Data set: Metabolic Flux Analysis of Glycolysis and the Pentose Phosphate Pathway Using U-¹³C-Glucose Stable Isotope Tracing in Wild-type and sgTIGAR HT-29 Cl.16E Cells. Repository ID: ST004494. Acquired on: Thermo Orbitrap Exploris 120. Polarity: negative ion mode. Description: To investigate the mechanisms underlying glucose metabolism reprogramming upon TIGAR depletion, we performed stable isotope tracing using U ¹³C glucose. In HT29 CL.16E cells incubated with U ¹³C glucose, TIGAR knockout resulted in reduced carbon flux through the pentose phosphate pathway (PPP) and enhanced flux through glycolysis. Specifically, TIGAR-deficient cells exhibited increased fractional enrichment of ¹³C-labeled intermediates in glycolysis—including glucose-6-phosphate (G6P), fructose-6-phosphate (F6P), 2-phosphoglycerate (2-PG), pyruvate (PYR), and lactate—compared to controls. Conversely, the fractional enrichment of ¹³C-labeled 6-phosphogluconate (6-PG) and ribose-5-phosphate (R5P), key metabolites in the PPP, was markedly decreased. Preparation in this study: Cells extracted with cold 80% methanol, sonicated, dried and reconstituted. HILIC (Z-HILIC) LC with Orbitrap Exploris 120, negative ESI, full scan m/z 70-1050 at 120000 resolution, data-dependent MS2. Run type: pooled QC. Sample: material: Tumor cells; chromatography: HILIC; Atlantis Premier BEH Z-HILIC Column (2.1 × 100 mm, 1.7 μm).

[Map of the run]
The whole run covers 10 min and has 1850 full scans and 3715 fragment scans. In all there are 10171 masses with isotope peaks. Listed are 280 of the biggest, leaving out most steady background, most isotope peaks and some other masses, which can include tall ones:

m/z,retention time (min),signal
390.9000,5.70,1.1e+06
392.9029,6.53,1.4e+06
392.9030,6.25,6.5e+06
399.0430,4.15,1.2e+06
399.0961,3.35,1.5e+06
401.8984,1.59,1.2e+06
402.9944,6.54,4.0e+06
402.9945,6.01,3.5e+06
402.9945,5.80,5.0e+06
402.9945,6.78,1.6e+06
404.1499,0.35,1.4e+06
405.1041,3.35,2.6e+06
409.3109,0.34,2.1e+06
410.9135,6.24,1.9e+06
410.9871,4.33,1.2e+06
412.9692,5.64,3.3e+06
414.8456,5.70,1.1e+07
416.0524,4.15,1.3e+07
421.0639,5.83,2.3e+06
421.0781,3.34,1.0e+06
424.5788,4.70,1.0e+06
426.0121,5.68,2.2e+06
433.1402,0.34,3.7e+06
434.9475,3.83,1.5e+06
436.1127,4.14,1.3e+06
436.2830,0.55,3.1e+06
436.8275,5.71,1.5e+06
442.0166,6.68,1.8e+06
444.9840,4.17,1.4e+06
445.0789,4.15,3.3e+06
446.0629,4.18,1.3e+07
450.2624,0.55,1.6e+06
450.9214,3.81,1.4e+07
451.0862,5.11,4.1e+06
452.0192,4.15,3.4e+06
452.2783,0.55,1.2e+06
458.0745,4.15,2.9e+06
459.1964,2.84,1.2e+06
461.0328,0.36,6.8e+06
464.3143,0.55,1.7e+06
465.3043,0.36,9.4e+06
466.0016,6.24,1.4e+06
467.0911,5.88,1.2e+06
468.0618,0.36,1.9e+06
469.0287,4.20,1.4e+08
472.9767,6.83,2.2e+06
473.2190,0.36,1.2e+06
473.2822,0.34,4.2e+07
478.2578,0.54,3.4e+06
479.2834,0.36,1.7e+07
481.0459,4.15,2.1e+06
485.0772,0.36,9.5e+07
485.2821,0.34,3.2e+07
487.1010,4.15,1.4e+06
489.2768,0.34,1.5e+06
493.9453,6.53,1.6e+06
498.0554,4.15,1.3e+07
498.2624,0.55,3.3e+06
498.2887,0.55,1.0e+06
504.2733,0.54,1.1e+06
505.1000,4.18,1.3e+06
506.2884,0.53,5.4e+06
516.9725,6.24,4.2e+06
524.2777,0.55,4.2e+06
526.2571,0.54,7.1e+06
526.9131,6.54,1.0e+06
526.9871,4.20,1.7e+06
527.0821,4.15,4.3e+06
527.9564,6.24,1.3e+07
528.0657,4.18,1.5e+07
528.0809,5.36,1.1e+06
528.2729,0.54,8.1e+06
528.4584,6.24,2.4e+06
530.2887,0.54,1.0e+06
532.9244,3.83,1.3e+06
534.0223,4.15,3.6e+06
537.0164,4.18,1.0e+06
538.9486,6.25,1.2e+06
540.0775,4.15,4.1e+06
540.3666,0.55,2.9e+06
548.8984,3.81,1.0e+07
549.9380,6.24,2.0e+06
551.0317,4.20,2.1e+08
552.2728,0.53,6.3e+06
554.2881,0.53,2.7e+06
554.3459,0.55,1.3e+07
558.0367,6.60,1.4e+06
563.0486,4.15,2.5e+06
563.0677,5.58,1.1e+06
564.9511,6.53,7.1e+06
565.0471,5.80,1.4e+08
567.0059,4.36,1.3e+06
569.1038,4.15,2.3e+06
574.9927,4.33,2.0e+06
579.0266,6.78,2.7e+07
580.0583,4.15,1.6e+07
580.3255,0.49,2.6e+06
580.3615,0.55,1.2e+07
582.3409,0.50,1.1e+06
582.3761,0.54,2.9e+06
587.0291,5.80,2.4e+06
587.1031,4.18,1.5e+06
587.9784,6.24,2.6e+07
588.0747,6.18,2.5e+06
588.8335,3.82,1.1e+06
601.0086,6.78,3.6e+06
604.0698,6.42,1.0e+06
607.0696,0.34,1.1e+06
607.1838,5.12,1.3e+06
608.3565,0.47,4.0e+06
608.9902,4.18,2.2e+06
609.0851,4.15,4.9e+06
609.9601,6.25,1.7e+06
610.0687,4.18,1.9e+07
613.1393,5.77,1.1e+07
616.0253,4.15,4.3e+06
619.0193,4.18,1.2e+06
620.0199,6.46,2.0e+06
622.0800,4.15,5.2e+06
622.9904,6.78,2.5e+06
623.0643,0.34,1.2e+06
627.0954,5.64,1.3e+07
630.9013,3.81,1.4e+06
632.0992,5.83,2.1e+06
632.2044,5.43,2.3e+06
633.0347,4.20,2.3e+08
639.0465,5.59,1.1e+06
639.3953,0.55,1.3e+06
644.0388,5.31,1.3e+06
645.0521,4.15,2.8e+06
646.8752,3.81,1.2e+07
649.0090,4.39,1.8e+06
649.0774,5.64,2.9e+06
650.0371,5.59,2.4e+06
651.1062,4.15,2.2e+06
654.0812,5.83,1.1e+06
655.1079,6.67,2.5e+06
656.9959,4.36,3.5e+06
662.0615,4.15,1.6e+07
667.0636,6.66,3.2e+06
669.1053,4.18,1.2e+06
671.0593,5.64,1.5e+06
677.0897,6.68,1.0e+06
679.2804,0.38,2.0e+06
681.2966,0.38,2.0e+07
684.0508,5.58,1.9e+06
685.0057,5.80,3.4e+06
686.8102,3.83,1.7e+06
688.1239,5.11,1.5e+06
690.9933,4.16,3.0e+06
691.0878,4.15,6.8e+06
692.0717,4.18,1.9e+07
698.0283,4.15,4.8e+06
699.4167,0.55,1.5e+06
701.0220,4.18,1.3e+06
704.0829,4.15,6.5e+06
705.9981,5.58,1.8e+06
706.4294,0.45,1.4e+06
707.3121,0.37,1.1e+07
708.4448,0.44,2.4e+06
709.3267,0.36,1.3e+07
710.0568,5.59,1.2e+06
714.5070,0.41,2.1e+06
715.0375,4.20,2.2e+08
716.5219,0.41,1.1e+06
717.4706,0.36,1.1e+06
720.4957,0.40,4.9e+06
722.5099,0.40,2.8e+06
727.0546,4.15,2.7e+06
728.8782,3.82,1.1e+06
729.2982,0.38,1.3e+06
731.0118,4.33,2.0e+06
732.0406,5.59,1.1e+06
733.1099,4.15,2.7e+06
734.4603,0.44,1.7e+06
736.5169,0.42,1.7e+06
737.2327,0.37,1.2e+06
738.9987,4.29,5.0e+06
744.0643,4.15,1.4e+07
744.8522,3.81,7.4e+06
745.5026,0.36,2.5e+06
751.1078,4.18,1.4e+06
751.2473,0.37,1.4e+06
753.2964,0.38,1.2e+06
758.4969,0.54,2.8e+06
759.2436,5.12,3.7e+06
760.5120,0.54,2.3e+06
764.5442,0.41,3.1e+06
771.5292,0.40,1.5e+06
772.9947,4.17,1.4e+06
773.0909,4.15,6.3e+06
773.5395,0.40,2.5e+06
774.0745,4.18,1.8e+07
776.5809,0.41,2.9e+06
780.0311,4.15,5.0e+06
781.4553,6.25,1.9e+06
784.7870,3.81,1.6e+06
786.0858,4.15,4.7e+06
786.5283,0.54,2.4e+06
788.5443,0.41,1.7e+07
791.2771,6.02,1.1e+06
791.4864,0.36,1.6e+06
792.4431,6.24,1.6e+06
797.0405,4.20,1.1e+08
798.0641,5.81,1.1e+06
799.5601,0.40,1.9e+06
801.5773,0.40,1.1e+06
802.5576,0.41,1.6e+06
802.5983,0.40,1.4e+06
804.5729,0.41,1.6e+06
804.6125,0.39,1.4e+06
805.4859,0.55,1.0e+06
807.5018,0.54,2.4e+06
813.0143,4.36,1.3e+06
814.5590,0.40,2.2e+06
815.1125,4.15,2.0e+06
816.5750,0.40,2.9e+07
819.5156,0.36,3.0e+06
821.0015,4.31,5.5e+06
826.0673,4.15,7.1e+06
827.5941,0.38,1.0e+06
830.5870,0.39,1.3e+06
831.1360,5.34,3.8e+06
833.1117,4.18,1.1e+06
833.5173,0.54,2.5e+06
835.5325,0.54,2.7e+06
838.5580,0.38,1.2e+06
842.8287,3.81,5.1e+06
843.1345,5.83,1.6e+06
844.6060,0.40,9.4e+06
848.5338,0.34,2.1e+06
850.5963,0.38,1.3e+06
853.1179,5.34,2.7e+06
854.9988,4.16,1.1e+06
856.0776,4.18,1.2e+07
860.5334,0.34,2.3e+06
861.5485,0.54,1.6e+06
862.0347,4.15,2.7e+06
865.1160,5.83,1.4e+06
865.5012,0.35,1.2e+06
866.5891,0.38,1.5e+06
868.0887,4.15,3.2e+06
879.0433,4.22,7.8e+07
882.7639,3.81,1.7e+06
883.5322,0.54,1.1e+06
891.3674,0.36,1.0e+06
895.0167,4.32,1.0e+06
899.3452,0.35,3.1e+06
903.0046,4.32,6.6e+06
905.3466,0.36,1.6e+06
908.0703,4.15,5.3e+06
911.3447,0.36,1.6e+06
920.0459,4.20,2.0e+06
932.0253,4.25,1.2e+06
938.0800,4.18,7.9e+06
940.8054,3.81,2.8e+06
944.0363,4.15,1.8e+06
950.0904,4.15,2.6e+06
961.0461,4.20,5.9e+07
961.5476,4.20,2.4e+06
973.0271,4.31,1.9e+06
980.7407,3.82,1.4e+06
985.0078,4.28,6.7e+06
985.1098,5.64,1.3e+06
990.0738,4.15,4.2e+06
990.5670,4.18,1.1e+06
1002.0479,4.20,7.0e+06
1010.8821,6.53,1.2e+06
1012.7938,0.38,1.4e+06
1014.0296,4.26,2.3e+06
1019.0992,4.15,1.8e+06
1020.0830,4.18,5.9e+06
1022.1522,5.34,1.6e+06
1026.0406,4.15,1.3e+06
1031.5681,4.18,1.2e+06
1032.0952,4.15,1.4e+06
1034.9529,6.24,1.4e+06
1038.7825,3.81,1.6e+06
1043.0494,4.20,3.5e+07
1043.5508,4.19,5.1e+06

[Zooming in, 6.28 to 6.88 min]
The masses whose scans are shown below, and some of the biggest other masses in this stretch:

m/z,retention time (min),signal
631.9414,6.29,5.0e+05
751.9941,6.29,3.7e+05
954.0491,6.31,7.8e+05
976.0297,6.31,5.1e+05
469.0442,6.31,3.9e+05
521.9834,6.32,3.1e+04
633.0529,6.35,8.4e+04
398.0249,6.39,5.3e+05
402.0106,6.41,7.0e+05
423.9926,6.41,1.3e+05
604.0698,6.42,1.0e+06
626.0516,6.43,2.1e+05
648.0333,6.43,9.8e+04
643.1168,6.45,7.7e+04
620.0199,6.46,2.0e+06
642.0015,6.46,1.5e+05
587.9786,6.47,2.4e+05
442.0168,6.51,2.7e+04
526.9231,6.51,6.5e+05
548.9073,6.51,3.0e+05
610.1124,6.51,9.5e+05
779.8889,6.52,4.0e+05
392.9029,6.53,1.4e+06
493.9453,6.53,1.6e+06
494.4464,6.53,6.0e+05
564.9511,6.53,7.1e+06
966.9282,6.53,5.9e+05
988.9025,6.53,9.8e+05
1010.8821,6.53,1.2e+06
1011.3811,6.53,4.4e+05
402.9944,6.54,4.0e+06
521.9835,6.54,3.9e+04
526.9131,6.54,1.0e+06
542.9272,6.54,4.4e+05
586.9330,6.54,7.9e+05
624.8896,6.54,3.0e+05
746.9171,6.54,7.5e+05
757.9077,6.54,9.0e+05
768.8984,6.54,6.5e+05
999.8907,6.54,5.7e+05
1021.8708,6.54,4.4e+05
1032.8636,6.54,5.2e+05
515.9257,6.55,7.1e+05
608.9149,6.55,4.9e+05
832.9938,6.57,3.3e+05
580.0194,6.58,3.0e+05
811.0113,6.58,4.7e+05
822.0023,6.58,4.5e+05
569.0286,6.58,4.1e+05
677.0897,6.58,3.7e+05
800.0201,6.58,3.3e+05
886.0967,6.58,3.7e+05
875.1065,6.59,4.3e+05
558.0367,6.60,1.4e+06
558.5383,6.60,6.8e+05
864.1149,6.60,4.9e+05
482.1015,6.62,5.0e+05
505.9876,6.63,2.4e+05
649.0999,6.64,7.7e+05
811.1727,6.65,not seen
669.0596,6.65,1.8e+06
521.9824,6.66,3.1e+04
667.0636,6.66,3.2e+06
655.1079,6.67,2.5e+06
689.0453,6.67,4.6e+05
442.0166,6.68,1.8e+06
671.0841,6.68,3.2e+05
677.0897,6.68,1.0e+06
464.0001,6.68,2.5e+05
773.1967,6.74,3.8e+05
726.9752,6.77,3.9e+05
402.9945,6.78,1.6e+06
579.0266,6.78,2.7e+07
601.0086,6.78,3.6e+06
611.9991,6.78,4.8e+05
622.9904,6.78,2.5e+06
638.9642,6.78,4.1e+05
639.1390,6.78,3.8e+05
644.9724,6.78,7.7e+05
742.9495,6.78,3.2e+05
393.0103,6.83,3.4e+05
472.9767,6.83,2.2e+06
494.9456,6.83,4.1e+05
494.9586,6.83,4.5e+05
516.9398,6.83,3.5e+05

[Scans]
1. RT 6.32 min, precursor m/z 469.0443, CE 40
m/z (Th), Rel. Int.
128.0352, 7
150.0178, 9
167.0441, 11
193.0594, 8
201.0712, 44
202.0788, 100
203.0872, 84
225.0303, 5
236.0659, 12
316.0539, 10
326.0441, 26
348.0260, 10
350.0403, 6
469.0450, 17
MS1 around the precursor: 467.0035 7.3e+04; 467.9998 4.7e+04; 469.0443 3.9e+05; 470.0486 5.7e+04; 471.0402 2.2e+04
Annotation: Likely copper adduct ion: CuC13H26O12S-.

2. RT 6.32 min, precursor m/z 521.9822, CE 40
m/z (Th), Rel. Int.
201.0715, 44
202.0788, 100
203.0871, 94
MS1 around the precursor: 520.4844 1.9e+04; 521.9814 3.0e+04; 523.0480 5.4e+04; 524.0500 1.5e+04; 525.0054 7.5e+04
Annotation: Composition C10H15N5O14P3-; not identified further.

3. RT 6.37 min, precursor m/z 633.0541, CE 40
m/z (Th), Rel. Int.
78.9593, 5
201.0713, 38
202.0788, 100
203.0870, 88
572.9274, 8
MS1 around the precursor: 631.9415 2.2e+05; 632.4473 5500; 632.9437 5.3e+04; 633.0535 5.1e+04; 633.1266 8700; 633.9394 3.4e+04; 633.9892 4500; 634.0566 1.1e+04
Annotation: Formula candidates: C16H26O24P- 0.24. The spectrum may be mixed.

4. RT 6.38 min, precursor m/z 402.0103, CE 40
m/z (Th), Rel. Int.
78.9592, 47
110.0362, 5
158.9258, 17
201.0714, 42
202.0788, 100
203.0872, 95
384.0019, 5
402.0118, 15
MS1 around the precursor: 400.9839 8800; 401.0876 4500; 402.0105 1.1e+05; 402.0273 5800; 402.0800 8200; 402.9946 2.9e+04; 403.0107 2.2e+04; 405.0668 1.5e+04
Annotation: Composition C9H14N3O11P2-; not identified further. Much of the strong signal is not assigned to this ion.

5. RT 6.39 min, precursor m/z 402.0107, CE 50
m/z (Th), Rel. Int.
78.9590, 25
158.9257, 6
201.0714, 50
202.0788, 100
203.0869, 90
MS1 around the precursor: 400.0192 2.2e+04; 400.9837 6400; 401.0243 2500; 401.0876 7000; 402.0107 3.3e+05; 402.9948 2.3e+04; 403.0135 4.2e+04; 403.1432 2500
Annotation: Composition C9H14N3O11P2-; not identified further. Much of the strong signal is not assigned to this ion.

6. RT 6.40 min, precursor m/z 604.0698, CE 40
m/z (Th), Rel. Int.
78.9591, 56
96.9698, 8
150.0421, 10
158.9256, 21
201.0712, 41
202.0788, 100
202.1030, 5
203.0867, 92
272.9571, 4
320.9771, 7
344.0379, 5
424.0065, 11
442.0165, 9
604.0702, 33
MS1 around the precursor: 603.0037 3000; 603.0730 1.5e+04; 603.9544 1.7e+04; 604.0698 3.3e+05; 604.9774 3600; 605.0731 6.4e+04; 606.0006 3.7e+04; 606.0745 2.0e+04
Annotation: Ion C16H24N5O16P2-, likely [M-H]- of C16H25N5O16P2; structure open.
Fragment ions: 78.9591: O3P-; 96.9698: H2O4P-; 150.0421: C5H4N5O-; 272.9571: C5H7O9P2-; 320.9771: C8H6N2O10P-; 424.0065: C10H12N5O10P2-; 604.0702: C16H24N5O16P2- precursor

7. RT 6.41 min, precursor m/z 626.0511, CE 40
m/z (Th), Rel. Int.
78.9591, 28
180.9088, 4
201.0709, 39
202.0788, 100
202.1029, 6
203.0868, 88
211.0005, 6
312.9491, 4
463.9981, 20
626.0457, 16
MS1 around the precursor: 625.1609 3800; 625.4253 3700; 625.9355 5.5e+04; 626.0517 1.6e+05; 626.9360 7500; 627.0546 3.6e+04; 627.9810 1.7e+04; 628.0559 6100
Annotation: Comes out with scan 6, and the two masses fit one molecule, C16H25N5O16P2, as [M-H]- there and [M+Na-2H]- here. That would make the ion C16H23N5NaO16P2-.
Fragment ions: 78.9591: O3P-; 626.0457: C16H23N5NaO16P2- precursor

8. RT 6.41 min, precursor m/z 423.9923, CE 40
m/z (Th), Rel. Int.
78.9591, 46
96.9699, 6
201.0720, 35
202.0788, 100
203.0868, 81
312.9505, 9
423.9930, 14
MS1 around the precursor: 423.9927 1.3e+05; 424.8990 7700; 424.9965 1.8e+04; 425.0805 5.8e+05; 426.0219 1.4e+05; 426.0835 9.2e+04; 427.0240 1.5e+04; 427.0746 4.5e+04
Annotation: Composition C9H13N3NaO11P2-; not identified further. Another ion of the same compound would help confirm this. Much of the strong signal is not assigned to this ion.

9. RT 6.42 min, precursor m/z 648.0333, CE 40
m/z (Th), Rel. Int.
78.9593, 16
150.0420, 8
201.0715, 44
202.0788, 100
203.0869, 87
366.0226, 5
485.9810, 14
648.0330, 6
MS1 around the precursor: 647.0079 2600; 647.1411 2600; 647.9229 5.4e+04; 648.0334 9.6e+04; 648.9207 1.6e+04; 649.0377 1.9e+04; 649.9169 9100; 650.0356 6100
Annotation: Neutral losses: C6H10O5 to 485.9810.

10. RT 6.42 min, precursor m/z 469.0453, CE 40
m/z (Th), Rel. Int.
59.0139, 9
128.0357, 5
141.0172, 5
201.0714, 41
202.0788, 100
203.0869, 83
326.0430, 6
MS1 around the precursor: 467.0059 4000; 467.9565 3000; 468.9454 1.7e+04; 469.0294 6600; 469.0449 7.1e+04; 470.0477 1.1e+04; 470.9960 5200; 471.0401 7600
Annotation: Likely copper adduct ion: CuC13H26O12S-.

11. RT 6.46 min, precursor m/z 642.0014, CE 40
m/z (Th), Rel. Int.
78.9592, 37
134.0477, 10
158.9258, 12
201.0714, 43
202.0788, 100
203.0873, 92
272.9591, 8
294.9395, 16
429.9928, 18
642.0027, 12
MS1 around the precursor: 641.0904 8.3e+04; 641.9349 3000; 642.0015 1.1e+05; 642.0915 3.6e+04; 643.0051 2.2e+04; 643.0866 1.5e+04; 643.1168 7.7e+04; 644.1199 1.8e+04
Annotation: Ion C15H20N5NaO16P3-, likely [M+Na-2H]- of C15H22N5O16P3; structure open. Another ion of the same compound would help confirm this.
Fragment ions: 78.9592: O3P-; 134.0477: C5H4N5-; 642.0027: C15H20N5NaO16P3- precursor

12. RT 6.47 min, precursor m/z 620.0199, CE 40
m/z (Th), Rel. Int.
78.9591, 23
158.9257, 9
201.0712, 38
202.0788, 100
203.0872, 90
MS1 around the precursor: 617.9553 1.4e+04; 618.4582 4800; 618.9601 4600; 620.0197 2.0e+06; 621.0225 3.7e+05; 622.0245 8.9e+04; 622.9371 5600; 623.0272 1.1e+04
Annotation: Elutes with scan 11, and the two masses fit one molecule, C15H22N5O16P3, as [M+Na-2H]- there and [M-H]- here. That would make the ion C15H21N5O16P3-.
Fragment ions: 78.9591: O3P-

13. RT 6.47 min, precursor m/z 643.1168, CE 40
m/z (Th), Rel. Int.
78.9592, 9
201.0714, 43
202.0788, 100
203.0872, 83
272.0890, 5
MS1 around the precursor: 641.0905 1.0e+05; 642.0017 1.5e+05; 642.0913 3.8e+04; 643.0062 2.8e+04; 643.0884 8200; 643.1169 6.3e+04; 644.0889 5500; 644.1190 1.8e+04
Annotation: Unknown.

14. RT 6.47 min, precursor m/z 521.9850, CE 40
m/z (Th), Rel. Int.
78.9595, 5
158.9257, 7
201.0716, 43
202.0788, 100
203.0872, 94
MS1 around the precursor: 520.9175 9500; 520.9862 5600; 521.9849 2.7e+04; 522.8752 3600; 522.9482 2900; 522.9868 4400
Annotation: Composition C10H15N5O14P3-; not identified further.

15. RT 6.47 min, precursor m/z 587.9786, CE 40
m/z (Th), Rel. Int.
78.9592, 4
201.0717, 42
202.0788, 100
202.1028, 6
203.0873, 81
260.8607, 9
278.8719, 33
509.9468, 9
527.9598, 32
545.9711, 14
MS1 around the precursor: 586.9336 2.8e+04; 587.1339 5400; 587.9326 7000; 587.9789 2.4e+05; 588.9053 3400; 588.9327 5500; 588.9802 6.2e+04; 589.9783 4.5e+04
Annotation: Likely inorganic or metal-containing ion. This scan alone may not settle the call.

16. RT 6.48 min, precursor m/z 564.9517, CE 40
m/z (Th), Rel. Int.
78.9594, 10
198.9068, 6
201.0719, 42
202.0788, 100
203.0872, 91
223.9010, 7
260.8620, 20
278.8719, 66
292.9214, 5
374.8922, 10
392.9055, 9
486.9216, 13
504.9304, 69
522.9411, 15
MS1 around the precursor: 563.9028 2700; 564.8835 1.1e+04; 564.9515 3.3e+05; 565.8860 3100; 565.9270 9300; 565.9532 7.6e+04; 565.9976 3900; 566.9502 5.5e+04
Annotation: Likely inorganic or metal-containing ion.

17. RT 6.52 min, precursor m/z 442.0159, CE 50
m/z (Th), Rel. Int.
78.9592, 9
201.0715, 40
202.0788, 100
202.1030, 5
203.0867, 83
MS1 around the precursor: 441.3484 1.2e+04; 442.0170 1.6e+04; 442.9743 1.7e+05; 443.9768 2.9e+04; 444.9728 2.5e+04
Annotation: Likely copper adduct ion: CuC14H19O12-.

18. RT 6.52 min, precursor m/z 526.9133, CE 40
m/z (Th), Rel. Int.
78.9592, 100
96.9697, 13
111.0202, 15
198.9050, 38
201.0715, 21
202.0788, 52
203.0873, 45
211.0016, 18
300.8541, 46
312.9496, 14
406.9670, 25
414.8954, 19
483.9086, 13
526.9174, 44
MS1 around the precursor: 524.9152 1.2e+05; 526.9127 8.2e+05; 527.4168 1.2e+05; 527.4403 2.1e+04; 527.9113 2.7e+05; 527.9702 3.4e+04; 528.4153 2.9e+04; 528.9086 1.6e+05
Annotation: Likely inorganic or metal-containing ion.

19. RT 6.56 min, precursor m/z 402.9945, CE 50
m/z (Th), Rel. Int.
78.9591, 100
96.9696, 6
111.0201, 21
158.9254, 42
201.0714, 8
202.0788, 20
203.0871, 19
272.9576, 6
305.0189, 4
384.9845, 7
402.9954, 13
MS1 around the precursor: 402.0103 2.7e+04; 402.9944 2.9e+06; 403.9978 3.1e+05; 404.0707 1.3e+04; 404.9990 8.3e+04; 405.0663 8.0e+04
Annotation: Putatively Uridine 5'-diphosphate (C9H14N2O12P2, [M-H]-): O=c1ccn(C2OC(COP(=O)(O)OP(=O)(O)O)C(O)C2O)c(=O)[nH]1.
Fragment ions: 78.9591: O3P- metaphosphate; 96.9696: H2O4P- dihydrogen phosphate; 111.0201: C4H3N2O2- (piece *n1ccc(=O)[nH]c1=O); 272.9576: C5H7O9P2-; 305.0189: C9H10N2O8P- (piece *P(=O)(O)OCC1OC(n2ccc(=O)[nH]c2=O)C(O)C1O); 384.9845: C9H11N2O11P2- (H2O lost); 402.9954: C9H13N2O12P2- precursor

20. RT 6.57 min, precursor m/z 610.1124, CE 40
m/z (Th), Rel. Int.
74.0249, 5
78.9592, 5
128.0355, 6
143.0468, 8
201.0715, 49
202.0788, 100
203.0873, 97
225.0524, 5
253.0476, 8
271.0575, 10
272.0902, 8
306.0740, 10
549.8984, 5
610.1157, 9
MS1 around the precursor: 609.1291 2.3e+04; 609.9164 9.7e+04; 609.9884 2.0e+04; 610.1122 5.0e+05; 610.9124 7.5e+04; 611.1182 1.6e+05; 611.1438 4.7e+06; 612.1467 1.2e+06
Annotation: Fragments with one fitting formula: 128.0355 C5H6NO3-, 74.0249 C2H4NO2-.

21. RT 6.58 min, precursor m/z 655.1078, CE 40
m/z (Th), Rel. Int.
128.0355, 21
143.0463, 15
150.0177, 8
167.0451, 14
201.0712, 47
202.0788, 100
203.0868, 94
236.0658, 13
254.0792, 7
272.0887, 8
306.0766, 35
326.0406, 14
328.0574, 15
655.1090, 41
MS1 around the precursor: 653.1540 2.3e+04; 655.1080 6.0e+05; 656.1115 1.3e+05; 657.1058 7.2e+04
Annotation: Fragments with one fitting formula: 143.0463 C5H7N2O3-, 128.0355 C5H6NO3-.

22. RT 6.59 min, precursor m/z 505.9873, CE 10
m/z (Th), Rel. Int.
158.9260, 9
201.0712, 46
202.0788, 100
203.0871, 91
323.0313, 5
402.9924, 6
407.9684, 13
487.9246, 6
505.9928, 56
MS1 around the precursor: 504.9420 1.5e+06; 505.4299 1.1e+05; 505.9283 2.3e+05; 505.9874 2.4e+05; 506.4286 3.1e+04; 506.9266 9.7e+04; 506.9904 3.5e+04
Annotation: Likely copper adduct ion: CuC13H18N3O12Cl-. The spectrum may be mixed.

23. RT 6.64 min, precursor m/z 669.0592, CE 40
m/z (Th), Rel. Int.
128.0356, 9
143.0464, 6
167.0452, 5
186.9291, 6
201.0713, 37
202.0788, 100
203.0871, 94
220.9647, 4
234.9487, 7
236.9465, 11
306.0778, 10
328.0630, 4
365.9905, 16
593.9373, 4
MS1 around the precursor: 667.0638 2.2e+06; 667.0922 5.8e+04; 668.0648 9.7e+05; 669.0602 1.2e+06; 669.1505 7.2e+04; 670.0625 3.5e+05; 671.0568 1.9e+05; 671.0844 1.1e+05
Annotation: Fragments with one fitting formula: 143.0464 C5H7N2O3-, 128.0356 C5H6NO3-.

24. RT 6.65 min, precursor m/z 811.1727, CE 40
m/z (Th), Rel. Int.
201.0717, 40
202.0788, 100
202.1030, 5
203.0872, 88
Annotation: Best ion formula, uncertain: C38H35O20-.

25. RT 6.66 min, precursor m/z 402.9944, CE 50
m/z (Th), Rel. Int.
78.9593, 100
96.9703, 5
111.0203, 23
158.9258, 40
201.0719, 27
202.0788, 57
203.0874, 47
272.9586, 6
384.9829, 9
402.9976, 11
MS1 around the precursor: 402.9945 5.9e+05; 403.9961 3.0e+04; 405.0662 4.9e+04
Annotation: Likely Uridine 5'-diphosphate, O=c1ccn(C2OC(COP(=O)(O)OP(=O)(O)O)C(O)C2O)c(=O)[nH]1 (C9H14N2O12P2, [M-H]-).

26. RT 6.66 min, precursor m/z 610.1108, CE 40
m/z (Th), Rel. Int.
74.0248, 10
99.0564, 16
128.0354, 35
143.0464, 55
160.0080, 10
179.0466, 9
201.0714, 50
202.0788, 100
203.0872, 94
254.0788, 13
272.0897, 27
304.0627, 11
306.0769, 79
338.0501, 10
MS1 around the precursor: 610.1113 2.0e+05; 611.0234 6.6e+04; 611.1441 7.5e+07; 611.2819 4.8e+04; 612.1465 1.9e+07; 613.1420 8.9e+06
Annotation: Fragments with one fitting formula: 143.0464 C5H7N2O3-, 128.0354 C5H6NO3-, 99.0564 C4H7N2O-, 74.0248 C2H4NO2-.

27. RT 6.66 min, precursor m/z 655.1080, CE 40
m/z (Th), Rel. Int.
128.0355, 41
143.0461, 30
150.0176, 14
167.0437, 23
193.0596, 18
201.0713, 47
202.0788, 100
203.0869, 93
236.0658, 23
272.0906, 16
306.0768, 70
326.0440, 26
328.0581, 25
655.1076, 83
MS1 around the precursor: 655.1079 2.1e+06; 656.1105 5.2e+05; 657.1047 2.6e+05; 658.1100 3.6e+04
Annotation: Fragments with one fitting formula: 143.0461 C5H7N2O3-, 128.0355 C5H6NO3-.

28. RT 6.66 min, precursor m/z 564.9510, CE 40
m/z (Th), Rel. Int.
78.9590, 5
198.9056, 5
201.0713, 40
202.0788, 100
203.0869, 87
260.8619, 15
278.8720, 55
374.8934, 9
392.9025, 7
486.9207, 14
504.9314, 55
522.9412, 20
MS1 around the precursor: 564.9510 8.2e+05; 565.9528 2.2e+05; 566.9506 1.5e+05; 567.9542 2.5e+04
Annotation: Likely inorganic or metal-containing ion.

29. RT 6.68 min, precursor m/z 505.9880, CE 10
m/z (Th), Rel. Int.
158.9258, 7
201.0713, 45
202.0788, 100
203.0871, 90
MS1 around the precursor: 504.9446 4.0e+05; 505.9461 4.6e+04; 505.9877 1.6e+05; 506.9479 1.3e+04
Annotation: Likely copper adduct ion: CuC13H18N3O12Cl-.

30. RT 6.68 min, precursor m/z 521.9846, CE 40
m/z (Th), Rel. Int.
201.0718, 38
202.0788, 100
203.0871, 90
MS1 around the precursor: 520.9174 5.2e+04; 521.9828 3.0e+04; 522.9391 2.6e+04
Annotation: Composition C10H15N5O14P3-; not identified further.

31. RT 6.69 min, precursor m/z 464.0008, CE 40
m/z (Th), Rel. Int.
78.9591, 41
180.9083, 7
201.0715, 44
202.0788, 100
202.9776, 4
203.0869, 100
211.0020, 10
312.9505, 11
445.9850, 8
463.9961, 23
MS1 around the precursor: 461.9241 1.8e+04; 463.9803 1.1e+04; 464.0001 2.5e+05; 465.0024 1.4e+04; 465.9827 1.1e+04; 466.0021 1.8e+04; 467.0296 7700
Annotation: Likely copper adduct ion: CuC14H18O12Na-.

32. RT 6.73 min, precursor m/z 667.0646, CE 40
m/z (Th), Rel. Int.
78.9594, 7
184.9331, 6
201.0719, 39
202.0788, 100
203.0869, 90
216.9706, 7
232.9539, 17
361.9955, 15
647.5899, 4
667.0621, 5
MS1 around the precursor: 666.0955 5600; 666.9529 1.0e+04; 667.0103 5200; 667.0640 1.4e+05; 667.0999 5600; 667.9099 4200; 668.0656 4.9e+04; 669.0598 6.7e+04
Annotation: Likely inorganic or metal-containing ion. This scan alone may not settle the call.

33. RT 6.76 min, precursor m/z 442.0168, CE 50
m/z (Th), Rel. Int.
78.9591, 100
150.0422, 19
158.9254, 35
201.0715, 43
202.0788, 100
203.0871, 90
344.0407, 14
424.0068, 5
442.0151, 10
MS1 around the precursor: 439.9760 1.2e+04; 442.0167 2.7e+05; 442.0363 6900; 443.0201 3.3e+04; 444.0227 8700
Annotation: Neutral losses: H3PO4 to 344.0407. Formula candidates: C16H13NO12P- 0.15.

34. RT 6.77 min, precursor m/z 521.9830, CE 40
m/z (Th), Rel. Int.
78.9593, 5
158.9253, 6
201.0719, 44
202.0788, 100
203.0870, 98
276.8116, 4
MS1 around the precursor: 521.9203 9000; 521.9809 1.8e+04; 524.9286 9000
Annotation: Composition C10H15N5O14P3-; not identified further.

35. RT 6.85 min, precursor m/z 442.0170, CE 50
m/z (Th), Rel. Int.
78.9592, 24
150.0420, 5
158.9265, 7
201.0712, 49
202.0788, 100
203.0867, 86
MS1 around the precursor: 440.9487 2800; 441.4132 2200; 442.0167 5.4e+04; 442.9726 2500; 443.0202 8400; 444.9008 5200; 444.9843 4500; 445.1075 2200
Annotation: Likely copper adduct ion: CuC14H19O12-.

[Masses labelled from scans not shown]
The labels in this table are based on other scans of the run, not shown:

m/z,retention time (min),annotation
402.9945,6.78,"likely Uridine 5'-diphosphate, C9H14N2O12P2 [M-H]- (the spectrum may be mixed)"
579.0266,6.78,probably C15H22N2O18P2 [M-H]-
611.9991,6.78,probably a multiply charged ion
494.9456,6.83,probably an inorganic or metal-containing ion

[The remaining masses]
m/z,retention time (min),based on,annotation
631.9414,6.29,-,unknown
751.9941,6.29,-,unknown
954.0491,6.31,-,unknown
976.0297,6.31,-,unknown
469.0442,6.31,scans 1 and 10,probably a copper adduct ion
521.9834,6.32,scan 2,probably C10H15N5O14P3-
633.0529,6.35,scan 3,unknown
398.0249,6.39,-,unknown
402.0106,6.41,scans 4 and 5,probably C9H14N3O11P2- (the spectrum may be mixed)
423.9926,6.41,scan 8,probably C9H13N3NaO11P2- (the spectrum may be mixed)
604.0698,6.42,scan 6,probably C16H25N5O16P2 [M-H]-
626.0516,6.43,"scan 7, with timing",probably [M+Na-2H]- of the molecule that gives 604.0698 (C16H25N5O16P2)
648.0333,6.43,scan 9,unknown
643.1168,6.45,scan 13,unknown
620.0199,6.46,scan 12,probably C15H22N5O16P3 [M-H]-
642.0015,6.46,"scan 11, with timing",probably [M+Na-2H]- of the molecule that gives 620.0199 (C15H22N5O16P3)
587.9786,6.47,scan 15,probably an inorganic or metal-containing ion
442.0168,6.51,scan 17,probably a copper adduct ion
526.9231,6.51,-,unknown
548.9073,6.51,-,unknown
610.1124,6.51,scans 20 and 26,unknown
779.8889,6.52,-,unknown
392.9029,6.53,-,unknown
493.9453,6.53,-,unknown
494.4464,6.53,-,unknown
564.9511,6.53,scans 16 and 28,probably an inorganic or metal-containing ion
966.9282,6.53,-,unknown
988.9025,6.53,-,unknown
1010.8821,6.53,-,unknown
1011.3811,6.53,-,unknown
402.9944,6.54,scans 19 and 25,"putatively Uridine 5'-diphosphate, C9H14N2O12P2 [M-H]-"
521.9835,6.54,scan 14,probably C10H15N5O14P3-
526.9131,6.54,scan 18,probably an inorganic or metal-containing ion
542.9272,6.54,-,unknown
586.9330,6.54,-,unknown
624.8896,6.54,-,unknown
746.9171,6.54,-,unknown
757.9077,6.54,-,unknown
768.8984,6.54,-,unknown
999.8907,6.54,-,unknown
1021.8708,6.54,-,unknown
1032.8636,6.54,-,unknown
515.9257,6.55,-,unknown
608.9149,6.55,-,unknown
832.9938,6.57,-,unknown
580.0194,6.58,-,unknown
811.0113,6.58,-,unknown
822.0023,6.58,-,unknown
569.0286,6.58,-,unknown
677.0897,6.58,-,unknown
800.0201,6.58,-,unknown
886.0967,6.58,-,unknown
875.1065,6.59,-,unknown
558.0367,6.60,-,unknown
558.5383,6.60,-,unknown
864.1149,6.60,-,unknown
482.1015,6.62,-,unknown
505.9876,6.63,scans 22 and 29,probably a copper adduct ion
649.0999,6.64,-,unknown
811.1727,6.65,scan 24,"tentatively C38H35O20- (not in the survey scan, so doubtful)"
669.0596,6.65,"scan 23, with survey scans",probably an isotope peak of 667.0636
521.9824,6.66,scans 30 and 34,probably C10H15N5O14P3-
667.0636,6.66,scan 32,probably an inorganic or metal-containing ion
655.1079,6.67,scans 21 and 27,unknown
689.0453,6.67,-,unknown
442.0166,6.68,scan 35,probably a copper adduct ion
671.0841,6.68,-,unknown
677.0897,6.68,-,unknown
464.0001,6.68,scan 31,probably a copper adduct ion
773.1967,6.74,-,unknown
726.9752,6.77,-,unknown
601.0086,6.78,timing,probably [M+Na-2H]- of the molecule that gives 579.0266 (C15H22N2O18P2)
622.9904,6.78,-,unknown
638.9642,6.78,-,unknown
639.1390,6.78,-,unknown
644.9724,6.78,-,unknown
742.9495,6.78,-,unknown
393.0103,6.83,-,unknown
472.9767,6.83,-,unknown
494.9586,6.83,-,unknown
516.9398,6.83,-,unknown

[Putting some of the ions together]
- At 6.42 min, 2 masses probably come from one molecule, C16H25N5O16P2: 604.0698 [M-H]- and 626.0516 [M+Na-2H]-.
- At 6.46 min, 2 masses probably come from one molecule, C15H22N5O16P3: 620.0199 [M-H]- and 642.0015 [M+Na-2H]-.
- At 6.78 min, 2 masses probably come from one molecule, C15H22N2O18P2: 579.0266 [M-H]- and 601.0086 [M+Na-2H]-.